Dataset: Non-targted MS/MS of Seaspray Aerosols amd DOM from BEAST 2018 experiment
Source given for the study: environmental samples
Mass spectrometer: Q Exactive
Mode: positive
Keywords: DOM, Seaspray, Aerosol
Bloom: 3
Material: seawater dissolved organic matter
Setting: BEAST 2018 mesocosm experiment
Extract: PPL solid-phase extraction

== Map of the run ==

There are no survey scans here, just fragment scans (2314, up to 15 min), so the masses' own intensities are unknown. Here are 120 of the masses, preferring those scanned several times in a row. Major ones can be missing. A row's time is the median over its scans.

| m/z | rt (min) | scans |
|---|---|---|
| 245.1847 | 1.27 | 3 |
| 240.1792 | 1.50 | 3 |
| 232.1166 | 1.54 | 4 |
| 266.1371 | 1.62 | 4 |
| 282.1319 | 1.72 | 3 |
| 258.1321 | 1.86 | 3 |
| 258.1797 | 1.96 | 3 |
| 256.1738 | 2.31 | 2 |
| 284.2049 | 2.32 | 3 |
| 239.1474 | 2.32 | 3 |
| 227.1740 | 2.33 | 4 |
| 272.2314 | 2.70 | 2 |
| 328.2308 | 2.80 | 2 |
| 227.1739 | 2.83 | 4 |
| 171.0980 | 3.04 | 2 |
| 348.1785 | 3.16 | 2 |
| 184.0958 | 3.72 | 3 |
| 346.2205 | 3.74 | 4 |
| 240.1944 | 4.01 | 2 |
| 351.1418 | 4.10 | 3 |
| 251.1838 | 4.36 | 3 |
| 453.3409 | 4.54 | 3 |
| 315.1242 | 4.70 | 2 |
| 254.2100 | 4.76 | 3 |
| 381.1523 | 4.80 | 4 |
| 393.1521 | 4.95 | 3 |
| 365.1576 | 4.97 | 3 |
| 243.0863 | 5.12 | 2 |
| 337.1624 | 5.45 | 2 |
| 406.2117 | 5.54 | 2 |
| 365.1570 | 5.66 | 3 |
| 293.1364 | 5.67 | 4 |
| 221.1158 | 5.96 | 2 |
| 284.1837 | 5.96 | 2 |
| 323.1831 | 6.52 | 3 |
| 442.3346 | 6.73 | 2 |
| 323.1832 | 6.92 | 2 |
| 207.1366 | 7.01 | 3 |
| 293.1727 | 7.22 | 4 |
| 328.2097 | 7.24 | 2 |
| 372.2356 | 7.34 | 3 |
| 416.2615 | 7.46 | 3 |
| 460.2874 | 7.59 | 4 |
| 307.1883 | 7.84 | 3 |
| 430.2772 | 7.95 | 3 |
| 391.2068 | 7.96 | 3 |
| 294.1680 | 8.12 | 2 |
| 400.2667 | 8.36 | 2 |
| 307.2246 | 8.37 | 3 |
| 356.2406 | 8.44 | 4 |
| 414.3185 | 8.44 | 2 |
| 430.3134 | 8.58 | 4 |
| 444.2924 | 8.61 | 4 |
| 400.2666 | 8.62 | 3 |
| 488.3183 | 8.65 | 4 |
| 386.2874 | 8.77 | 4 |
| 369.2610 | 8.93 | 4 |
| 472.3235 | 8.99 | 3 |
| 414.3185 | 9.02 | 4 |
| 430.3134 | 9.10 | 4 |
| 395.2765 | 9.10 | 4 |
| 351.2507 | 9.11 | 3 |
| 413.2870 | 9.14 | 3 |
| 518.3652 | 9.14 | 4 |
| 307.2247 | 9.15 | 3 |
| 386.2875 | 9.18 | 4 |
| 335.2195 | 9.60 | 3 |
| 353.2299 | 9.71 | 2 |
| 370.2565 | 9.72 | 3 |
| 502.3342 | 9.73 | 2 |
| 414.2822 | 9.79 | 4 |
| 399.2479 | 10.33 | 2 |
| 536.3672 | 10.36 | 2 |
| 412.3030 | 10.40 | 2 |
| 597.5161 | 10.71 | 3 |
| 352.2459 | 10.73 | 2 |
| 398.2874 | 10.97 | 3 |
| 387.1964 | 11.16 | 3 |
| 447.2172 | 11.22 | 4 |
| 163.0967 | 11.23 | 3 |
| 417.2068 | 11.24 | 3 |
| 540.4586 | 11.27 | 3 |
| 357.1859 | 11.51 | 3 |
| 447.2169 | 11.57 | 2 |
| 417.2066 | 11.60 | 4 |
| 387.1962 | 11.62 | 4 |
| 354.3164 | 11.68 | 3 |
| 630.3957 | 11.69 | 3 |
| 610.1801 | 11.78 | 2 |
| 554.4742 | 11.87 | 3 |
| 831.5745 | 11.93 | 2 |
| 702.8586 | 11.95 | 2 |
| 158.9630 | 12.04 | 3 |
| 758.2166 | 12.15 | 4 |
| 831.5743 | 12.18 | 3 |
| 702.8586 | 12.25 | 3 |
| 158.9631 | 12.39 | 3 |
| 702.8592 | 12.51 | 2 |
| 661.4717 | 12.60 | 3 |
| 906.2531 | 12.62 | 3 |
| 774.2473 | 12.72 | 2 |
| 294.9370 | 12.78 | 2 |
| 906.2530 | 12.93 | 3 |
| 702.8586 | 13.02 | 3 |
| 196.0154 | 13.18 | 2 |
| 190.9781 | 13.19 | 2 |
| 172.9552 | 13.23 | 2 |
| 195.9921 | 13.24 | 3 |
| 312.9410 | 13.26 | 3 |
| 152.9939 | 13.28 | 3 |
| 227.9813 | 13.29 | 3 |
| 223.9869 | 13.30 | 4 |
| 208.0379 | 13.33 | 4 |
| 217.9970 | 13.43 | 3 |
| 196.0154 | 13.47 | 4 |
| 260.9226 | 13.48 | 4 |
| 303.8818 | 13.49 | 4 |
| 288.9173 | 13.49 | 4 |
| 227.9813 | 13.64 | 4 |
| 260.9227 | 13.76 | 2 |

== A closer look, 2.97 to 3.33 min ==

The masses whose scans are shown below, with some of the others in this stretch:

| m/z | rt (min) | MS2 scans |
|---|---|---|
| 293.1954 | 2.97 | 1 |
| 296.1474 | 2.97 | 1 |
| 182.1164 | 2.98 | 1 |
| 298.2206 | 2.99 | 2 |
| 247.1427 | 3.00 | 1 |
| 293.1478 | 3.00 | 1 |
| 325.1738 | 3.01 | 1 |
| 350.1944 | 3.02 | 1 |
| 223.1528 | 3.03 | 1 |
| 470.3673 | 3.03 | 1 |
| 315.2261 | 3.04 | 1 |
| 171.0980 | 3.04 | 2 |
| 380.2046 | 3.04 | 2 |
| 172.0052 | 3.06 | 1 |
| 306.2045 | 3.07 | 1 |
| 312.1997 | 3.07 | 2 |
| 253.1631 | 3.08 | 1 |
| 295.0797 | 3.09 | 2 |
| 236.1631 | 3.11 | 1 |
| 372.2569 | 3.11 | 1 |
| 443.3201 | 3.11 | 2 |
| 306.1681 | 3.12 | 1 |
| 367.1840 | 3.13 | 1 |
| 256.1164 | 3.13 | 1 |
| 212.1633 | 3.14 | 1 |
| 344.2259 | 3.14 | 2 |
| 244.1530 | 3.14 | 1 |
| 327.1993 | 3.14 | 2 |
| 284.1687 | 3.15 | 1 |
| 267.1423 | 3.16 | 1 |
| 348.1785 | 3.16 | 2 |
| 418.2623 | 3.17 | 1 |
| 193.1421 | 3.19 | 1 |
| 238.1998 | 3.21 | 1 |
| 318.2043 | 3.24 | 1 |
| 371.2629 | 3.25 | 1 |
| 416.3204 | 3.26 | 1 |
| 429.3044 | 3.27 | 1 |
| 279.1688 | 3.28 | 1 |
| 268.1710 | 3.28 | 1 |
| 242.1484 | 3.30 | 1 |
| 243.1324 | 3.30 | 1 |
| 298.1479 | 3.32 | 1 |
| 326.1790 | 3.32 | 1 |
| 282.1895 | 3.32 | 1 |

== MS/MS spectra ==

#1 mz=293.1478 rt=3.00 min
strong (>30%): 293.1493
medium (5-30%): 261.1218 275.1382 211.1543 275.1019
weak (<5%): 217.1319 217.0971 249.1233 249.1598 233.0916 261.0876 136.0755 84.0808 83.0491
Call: Likely formula C15H20N2O4 ([M+H]+, ion C15H21N2O4+). (p = 0.80).
Peak formulas, by exact mass: 83.0491 C5H7O+; 84.0808 C5H10N+; 136.0755 C8H10NO+ (C7H11NO3 lost); 217.1319 C13H17N2O+ (C2H4O3 lost); 261.1218 C14H17N2O3+ (CH4O lost); 275.1382 C15H19N2O3+ (H2O lost); 293.1493 C15H21N2O4+ precursor

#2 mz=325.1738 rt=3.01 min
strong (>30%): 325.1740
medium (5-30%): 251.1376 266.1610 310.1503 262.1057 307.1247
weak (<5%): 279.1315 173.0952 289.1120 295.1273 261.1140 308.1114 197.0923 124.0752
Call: Probably not a sample metabolite as such: calcium adduct ion, CaC10H29N4O5+. (p = 0.70)

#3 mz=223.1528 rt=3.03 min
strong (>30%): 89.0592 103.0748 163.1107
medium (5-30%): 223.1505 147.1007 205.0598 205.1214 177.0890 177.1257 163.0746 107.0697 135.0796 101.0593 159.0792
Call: Likely formula C10H22O5 ([M+H]+, ion C10H23O5+). (p = 0.91). Class: Organooxygen compounds.
Chance of each structure for C10H22O5 [M+H]+: 16% CC(O)COC(C)COCCOCCO (in silico); 8% 2-[2-[2-(2-hydroxyethoxy)ethoxy]propoxy]propan-1-ol, CC(CO)OCC(C)OCCOCCO; 3% CC(CO)OC(C)COCCOCCO (in silico); 73% something else
Peak formulas, by exact mass: 89.0592 C4H9O2+ (C6H14O3 lost); 101.0593 C5H9O2+; 103.0748 C5H11O2+ (C5H12O3 lost); 107.0697 C4H11O3+ (C6H12O2 lost); 135.0796 C9H11O+; 147.1007 C7H15O3+ (C3H8O2 lost); 223.1505 C10H23O5+ precursor

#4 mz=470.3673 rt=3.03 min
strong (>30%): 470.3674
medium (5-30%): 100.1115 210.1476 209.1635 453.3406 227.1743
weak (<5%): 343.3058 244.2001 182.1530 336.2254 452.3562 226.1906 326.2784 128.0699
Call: Likely formula C24H47N5O4 ([M+H]+, ion C24H48N5O4+). (p = 0.99).
Peak formulas, by exact mass: 100.1115 C6H14N+; 128.0699 C6H10NO2+; 182.1530 C11H20NO+; 209.1635 C12H21N2O+; 210.1476 C12H20NO2+; 226.1906 C12H24N3O+; 227.1743 C12H23N2O2+; 244.2001 C12H26N3O2+; 326.2784 C18H36N3O2+ (C6H12N2O2 lost); 452.3562 C24H46N5O3+ (H2O lost); 453.3406 C24H45N4O4+ (NH3 lost); 470.3674 C24H48N5O4+ precursor

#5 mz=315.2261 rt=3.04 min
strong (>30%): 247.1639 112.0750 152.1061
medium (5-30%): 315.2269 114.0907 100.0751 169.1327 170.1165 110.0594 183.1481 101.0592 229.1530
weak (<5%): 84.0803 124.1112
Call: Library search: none. Formula candidates: C16H31N2O4+ 0.67. The first would be C16H30N2O4 as [M+H]+. Under C16H31N2O4+: assigned ions: 247.1639 C11H23N2O4+, 229.1530 C11H21N2O3+, 183.1481 C10H19N2O+, 170.1165 C9H16NO2+, 169.1327 C9H17N2O+, 152.1061 C9H14NO+, 114.0907 C6H12NO+, 112.0750 C6H10NO+, 110.0594 C6H8NO+, 101.0592 C5H9O2+, 100.0751 C5H10NO+. Mass differences fit C5H8 to 247.1639.

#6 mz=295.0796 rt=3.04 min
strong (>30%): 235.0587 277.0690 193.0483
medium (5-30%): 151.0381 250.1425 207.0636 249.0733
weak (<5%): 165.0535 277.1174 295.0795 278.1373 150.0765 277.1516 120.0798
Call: Likely formula C14H14O7 ([M+H]+, ion C14H15O7+). (p = 0.87).
Peak formulas, by exact mass: 151.0381 C8H7O3+ (C6H8O4 lost); 165.0535 C9H9O3+ (C5H6O4 lost); 193.0483 C10H9O4+ (C4H6O3 lost); 207.0636 C11H11O4+ (C3H4O3 lost); 235.0587 C12H11O5+ (C2H4O2 lost); 249.0733 C13H13O5+ (CH2O2 lost); 277.0690 C14H13O6+ (H2O lost); 295.0795 C14H15O7+ precursor

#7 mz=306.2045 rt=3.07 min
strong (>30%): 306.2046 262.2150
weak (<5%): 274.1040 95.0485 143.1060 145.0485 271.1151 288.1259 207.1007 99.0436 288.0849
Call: Best ion formula, uncertain: C18H28NO3+. (p = 0.81).
Peak formulas, by exact mass: 262.2150 C17H28NO+ (CO2 lost); 306.2046 C18H28NO3+ precursor

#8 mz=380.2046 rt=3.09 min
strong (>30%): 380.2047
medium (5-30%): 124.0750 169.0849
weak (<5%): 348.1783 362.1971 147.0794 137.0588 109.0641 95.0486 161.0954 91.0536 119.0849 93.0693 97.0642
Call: Composition C20H30NO6+; not identified further. (p = 0.91).
Peak formulas, by exact mass: 91.0536 C7H7+; 93.0693 C7H9+; 95.0486 C6H7O+; 97.0642 C6H9O+; 109.0641 C7H9O+; 119.0849 C9H11+; 124.0750 C7H10NO+; 137.0588 C8H9O2+; 147.0794 C10H11O+; 161.0954 C11H13O+; 169.0849 C9H13O3+; 348.1783 C19H26NO5+ (CH4O lost); 380.2047 C20H30NO6+ precursor

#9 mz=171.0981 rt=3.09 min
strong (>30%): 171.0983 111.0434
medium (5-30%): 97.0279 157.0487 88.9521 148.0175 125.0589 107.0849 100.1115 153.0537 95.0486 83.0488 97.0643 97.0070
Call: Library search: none. No confident formula. Fragments with one fitting formula: 125.0589 C7H9O2+, 111.0434 C6H7O2+, 97.0643 C6H9O+, 97.0279 C5H5O2+, 95.0486 C6H7O+.

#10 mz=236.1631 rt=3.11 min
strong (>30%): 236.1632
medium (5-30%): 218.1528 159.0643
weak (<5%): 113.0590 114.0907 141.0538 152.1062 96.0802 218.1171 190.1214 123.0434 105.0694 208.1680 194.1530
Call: Composition C14H22NO2+; not identified further. (p = 0.99).
Peak formulas, by exact mass: 96.0802 C6H10N+ (C8H12O2 lost); 105.0694 C8H9+ (C6H13NO2 lost); 113.0590 C6H9O2+ (C8H13N lost); 114.0907 C6H12NO+ (C8H10O lost); 123.0434 C7H7O2+ (C7H15N lost); 152.1062 C9H14NO+ (C5H8O lost); 190.1214 C12H16NO+ (C2H6O lost); 194.1530 C12H20NO+ (C2H2O lost); 208.1680 C13H22NO+ (CO lost); 218.1528 C14H20NO+ (H2O lost); 236.1632 C14H22NO2+ precursor

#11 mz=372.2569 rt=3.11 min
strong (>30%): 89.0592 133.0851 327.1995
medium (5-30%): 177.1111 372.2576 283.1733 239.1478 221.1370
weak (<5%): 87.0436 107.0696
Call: Likely formula C16H34O8 ([M+NH4]+, ion C16H38NO8+). (p = 0.96). Class: Organooxygen compounds.
Chance of each structure for C16H34O8 [M+NH4]+: 20% CCOCCOCCOCCOCCOCCOCCOCCO; 80% something else
Peak formulas, by exact mass: 89.0592 C4H9O2+; 133.0851 C6H13O3+; 177.1111 C8H17O4+; 239.1478 C10H23O6+ (C6H15NO2 lost); 283.1733 C12H27O7+ (C4H11NO lost); 327.1995 C14H31O8+ (C2H7N lost); 372.2576 C16H38NO8+ precursor

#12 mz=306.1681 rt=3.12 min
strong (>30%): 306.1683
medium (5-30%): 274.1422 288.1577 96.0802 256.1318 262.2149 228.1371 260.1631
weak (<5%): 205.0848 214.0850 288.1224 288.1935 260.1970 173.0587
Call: Likely formula C17H23NO4 ([M+H]+, ion C17H24NO4+). (p = 0.88).
Peak formulas, by exact mass: 96.0802 C6H10N+; 173.0587 C11H9O2+ (C6H15NO2 lost); 205.0848 C12H13O3+ (C5H11NO lost); 228.1371 C15H18NO+ (C2H6O3 lost); 256.1318 C16H18NO2+; 260.1631 C16H22NO2+ (CH2O2 lost); 274.1422 C16H20NO3+ (CH4O lost); 288.1577 C17H22NO3+ (H2O lost); 306.1683 C17H24NO4+ precursor

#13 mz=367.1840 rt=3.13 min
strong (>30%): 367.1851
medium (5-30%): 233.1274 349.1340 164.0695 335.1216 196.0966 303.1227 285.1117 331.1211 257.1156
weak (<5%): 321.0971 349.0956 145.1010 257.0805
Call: Best ion formula, uncertain: C18H27N2O6+. The call may need more than this one scan. (p = 0.52).
Peak formulas, by exact mass: 145.1010 C11H13+; 164.0695 C9H10NO2+; 233.1274 C13H17N2O2+ (C5H10O4 lost); 257.1156 C16H17O3+; 367.1851 C18H27N2O6+ precursor

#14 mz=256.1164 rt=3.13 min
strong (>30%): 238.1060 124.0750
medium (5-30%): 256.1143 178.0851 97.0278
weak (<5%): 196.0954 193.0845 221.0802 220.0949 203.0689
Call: Likely formula C12H17NO5 ([M+H]+, ion C12H18NO5+). (p = 0.74).
Chance of each structure for C12H17NO5 [M+H]+: 23% Rubrobramide, CC(C)CC12NC(=O)C3(O)C(=O)CC(C)(OC13)O2; 4% CCC(C)C12NC(=O)C3(O)C(=O)CC(C)(OC31)O2; 4% COC(=O)CCC1C(=O)NC2(C)OC(=O)CC12C; 69% something else
Peak formulas, by exact mass: 97.0278 C5H5O2+ (C7H13NO3 lost); 124.0750 C7H10NO+ (C5H8O4 lost); 178.0851 C10H12NO2+ (C2H6O3 lost); 238.1060 C12H16NO4+ (H2O lost); 256.1143 C12H18NO5+ precursor

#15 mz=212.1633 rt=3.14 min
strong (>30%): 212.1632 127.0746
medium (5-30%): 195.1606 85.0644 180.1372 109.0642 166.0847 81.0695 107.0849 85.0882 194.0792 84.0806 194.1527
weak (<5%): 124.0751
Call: Composition C12H22NO2+; not identified further. (p = 0.96).
Peak formulas, by exact mass: 81.0695 C6H9+ (C6H13NO2 lost); 84.0806 C5H10N+ (C7H12O2 lost); 85.0644 C5H9O+ (C7H13NO lost); 107.0849 C8H11+ (C4H11NO2 lost); 109.0642 C7H9O+ (C5H13NO lost); 124.0751 C7H10NO+ (C5H12O lost); 127.0746 C7H11O2+ (C5H11N lost); 180.1372 C11H18NO+ (CH4O lost); 194.1527 C12H20NO+ (H2O lost); 212.1632 C12H22NO2+ precursor

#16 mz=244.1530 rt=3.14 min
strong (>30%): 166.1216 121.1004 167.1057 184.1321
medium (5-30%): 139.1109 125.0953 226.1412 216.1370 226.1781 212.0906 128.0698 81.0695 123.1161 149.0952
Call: Composition C12H22NO4+; not identified further. (p = 1.00).
Peak formulas, by exact mass: 81.0695 C6H9+ (C6H13NO4 lost); 121.1004 C9H13+ (C3H9NO4 lost); 123.1161 C9H15+ (C3H7NO4 lost); 125.0953 C8H13O+ (C4H9NO3 lost); 128.0698 C6H10NO2+ (C6H12O2 lost); 139.1109 C9H15O+ (C3H7NO3 lost); 149.0952 C10H13O+; 166.1216 C10H16NO+ (C2H6O3 lost); 167.1057 C10H15O2+ (C2H7NO2 lost); 184.1321 C10H18NO2+ (C2H4O2 lost)

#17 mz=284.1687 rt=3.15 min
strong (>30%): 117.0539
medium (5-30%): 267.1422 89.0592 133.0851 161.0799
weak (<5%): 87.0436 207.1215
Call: [M+NH4]+ of C11H22O7; best candidate, uncertain: COC(=O)COCCOCCOCCOCCO. (p = 0.69). Class: Carboxylic acids and derivatives.
Chance of each structure for C11H22O7 [M+NH4]+: 69% COC(=O)COCCOCCOCCOCCO; 31% something else
Peak formulas, by exact mass: 89.0592 C4H9O2+ (C7H17NO5 lost); 117.0539 C5H9O3+; 133.0851 C6H13O3+ (C5H13NO4 lost); 267.1422 C11H23O7+ (NH3 lost)

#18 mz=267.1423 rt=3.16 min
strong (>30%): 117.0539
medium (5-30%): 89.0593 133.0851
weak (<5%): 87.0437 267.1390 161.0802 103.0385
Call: Elutes with scan 17, and together they fit one molecule, C11H22O7, as [M+NH4]+ there and [M+H]+ here. The ion is then C11H23O7+.
Chance of each structure for C11H22O7 [M+H]+: 37% COC(=O)COCCOCCOCCOCCO; 63% something else
Peak formulas, by exact mass: 89.0593 C4H9O2+ (C7H14O5 lost); 117.0539 C5H9O3+ (C6H14O4 lost); 133.0851 C6H13O3+ (C5H10O4 lost); 267.1390 C11H23O7+ precursor

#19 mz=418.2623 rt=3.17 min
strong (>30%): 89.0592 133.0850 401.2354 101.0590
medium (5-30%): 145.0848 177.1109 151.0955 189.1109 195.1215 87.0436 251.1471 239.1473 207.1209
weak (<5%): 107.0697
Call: Likely formula C17H36O10 ([M+NH4]+, ion C17H40NO10+). (p = 1.00). Class: Glycerolipids.
Chance of each structure for C17H36O10 [M+NH4]+: 8% OCCOCCOCCOCCOCCOCC(O)COCCOCCO (in silico); 7% OCCOCCOCCOCCOCC(O)COCCOCCOCCO (in silico); 85% something else
Peak formulas, by exact mass: 87.0436 C4H7O2+; 89.0592 C4H9O2+; 101.0590 C5H9O2+; 133.0850 C6H13O3+; 145.0848 C7H13O3+; 151.0955 C6H15O4+; 177.1109 C8H17O4+; 189.1109 C9H17O4+; 195.1215 C8H19O5+; 207.1209 C9H19O5+; 239.1473 C10H23O6+ (C7H17NO4 lost); 401.2354 C17H37O10+ (NH3 lost)

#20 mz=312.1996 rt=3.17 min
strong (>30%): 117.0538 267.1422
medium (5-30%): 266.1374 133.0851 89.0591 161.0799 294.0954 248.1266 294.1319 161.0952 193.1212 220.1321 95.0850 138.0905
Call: Likely formula C13H26O7 ([M+NH4]+, ion C13H30NO7+). (p = 0.96).
Chance of each structure for C13H26O7 [M+NH4]+: 11% CCOCCOCCOCCOCCOCC(=O)OC; 89% something else
Peak formulas, by exact mass: 89.0591 C4H9O2+; 95.0850 C7H11+; 117.0538 C5H9O3+; 133.0851 C6H13O3+ (C7H17NO4 lost); 161.0799 C7H13O4+; 161.0952 C11H13O+; 193.1212 C12H17O2+; 267.1422 C11H23O7+ (C2H7N lost)

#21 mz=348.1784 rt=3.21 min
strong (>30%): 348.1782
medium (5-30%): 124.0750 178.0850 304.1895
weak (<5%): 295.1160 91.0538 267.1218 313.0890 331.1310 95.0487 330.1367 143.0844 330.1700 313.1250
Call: Best ion formula, uncertain: C19H26NO5+. (p = 0.73).
Peak formulas, by exact mass: 91.0538 C7H7+; 95.0487 C6H7O+; 124.0750 C7H10NO+; 143.0844 C11H11+; 178.0850 C10H12NO2+ (C9H14O3 lost); 267.1218 C14H19O5+ (C5H7N lost); 304.1895 C18H26NO3+ (CO2 lost); 348.1782 C19H26NO5+ precursor

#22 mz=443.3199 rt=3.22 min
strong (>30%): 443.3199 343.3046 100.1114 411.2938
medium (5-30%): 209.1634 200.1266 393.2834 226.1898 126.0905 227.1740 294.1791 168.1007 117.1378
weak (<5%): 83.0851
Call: Likely formula C22H42N4O5 ([M+H]+, ion C22H43N4O5+). (p = 0.97). Class: Carboxylic acids and derivatives.
Chance of each structure for C22H42N4O5 [M+H]+: 16% COC(=O)CC(=O)NCCCCCCNC(=O)CCCCC(=O)NCCCCCCN (in silico); 84% something else
Peak formulas, by exact mass: 83.0851 C6H11+; 100.1114 C6H14N+; 117.1378 C6H17N2+; 126.0905 C7H12NO+; 168.1007 C9H14NO2+; 200.1266 C10H18NO3+; 209.1634 C12H21N2O+; 226.1898 C12H24N3O+; 227.1740 C12H23N2O2+; 343.3046 C18H39N4O2+ (C4H4O3 lost); 393.2834 C21H37N4O3+; 411.2938 C21H39N4O4+ (CH4O lost); 443.3199 C22H43N4O5+ precursor

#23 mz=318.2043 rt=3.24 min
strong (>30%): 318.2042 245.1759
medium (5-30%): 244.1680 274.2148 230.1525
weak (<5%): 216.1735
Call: Composition C19H28NO3+; not identified further. (p = 1.00).
Peak formulas, by exact mass: 216.1735 C15H22N+ (C4H6O3 lost); 230.1525 C15H20NO+ (C4H8O2 lost); 244.1680 C16H22NO+ (C3H6O2 lost); 245.1759 C16H23NO+•; 274.2148 C18H28NO+ (CO2 lost); 318.2042 C19H28NO3+ precursor

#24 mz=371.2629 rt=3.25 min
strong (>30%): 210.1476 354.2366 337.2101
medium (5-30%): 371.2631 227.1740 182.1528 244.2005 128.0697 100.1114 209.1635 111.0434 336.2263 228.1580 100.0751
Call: Composition C18H35N4O4+; not identified further. (p = 1.00).
Peak formulas, by exact mass: 100.0751 C5H10NO+; 100.1114 C6H14N+; 111.0434 C6H7O2+; 128.0697 C6H10NO2+; 182.1528 C11H20NO+ (C7H15N3O3 lost); 209.1635 C12H21N2O+ (C6H14N2O3 lost); 210.1476 C12H20NO2+ (C6H15N3O2 lost); 227.1740 C12H23N2O2+ (C6H12N2O2 lost); 228.1580 C12H22NO3+ (C6H13N3O lost); 244.2005 C12H26N3O2+ (C6H9NO2 lost); 336.2263 C18H30N3O3+ (H2O + NH3 lost); 354.2366 C18H32N3O4+ (NH3 lost); 371.2631 C18H35N4O4+ precursor

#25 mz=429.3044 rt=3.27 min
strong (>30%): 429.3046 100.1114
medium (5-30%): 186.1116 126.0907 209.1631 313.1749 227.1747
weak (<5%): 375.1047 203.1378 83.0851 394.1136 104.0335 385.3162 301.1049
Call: Likely formula C21H40N4O5 ([M+H]+, ion C21H41N4O5+). (p = 0.72).
Peak formulas, by exact mass: 83.0851 C6H11+; 100.1114 C6H14N+; 104.0335 C3H6NO3+; 126.0907 C7H12NO+; 186.1116 C9H16NO3+; 203.1378 C9H19N2O3+; 209.1631 C12H21N2O+; 227.1747 C12H23N2O2+; 429.3046 C21H41N4O5+ precursor

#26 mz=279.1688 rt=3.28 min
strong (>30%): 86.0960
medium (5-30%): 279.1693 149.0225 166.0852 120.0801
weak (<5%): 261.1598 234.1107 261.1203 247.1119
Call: [M+H]+ of C15H22N2O3; a weak lead is H-Leu-Phe-OH, CC(C)CC(N)C(=O)NC(Cc1ccccc1)C(=O)O or something close to it. (p = 0.58). Class: Carboxylic acids and derivatives.
Chance of each structure for C15H22N2O3 [M+H]+: 26% H-Leu-Phe-OH, CC(C)CC(N)C(=O)NC(Cc1ccccc1)C(=O)O; 7% H-Ile-Phe, CCC(C)C(N)C(=O)NC(Cc1ccccc1)C(=O)O; 67% something else
Peak formulas, by exact mass: 86.0960 C5H12N+ (C10H11NO3 lost); 120.0801 C8H10N+ (C7H13NO3 lost); 149.0225 C8H5O3+ (C7H18N2 lost); 166.0852 C9H12NO2+ (C6H11NO lost); 279.1693 C15H23N2O3+ precursor

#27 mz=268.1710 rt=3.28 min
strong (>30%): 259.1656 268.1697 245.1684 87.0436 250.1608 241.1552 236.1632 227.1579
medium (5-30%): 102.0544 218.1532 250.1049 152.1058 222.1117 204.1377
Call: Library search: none. No confident formula. Mass differences fit H2O to 250.1608. Fragments with one fitting formula: 152.1058 C9H14NO+.

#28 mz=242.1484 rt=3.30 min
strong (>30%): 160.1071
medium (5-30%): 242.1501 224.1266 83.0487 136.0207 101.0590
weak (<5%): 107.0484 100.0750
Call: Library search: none. Formula candidates: C11H20N3O3+ 0.86. The first would be C11H19N3O3 as [M+H]+. Under C11H20N3O3+: fragments: 160.1071 C6H14N3O2+, 107.0484 C7H7O+, 101.0590 C5H9O2+, 100.0750 C5H10NO+, 83.0487 C5H7O+.

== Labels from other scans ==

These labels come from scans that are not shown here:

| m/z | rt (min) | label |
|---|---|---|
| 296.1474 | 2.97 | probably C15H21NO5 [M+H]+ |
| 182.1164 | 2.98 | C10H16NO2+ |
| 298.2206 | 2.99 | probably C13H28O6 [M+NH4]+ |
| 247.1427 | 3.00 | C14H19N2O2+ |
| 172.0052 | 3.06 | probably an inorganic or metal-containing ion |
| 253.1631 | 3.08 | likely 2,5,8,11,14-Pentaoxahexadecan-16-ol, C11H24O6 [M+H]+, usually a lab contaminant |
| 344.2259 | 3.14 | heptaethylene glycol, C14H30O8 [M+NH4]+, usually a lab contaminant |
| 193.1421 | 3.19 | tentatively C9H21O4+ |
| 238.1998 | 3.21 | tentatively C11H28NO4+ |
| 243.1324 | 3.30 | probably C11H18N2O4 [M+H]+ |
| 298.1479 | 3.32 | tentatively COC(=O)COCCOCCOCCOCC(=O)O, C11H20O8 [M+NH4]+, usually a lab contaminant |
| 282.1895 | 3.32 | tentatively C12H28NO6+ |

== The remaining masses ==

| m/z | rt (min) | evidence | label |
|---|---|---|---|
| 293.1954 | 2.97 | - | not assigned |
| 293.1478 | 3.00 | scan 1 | probably C15H20N2O4 [M+H]+ |
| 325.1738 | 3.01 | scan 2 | probably a calcium adduct ion |
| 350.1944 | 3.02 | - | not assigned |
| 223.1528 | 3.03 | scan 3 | probably C10H22O5 [M+H]+ |
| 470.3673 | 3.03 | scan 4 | probably C24H47N5O4 [M+H]+ |
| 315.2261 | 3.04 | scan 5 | not assigned |
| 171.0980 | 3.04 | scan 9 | not assigned |
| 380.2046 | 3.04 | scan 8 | C20H30NO6+ |
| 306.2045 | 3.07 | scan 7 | tentatively C18H28NO3+ |
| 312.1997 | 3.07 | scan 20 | probably C13H26O7 [M+NH4]+ |
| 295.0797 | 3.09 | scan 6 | probably C14H14O7 [M+H]+ |
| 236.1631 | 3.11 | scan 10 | C14H22NO2+ |
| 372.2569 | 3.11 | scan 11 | probably C16H34O8 [M+NH4]+, in a PEG-type series, so probably a contaminant |
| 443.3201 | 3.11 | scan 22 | probably C22H42N4O5 [M+H]+ |
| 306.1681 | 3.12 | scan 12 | probably C17H23NO4 [M+H]+ |
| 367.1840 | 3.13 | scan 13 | tentatively C18H27N2O6+ |
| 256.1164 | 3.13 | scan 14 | probably C12H17NO5 [M+H]+ |
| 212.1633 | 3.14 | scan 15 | C12H22NO2+ |
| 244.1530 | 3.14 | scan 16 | C12H22NO4+ |
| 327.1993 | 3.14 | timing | probably [M+H]+ of the molecule that gives 344.2259 (heptaethylene glycol), usually a lab contaminant |
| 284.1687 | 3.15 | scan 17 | tentatively COC(=O)COCCOCCOCCOCCO, C11H22O7 [M+NH4]+, usually a lab contaminant |
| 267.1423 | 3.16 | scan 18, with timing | probably [M+H]+ of the molecule that gives 284.1687 (tentatively COC(=O)COCCOCCOCCOCCO), usually a lab contaminant |
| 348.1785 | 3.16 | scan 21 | tentatively C19H26NO5+ |
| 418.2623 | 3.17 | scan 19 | probably C17H36O10 [M+NH4]+, in a PEG-type series, so probably a contaminant |
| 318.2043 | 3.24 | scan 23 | C19H28NO3+ |
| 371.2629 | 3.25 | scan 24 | C18H35N4O4+ |
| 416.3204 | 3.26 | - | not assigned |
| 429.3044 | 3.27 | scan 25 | probably C21H40N4O5 [M+H]+ |
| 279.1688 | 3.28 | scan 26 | tentatively H-Leu-Phe-OH or an isomer, C15H22N2O3 [M+H]+ |
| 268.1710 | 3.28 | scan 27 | not assigned |
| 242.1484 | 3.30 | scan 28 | not assigned |
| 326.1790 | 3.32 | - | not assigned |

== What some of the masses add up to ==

- At 3.14 min, 2 masses probably come from one molecule, heptaethylene glycol (C14H30O8), usually a lab contaminant: 344.2259 [M+NH4]+ and 327.1993 [M+H]+.
- At 3.15 min, 2 masses probably come from one molecule, tentatively COC(=O)COCCOCCOCCOCCO (C11H22O7), usually a lab contaminant: 284.1687 [M+NH4]+ and 267.1423 [M+H]+.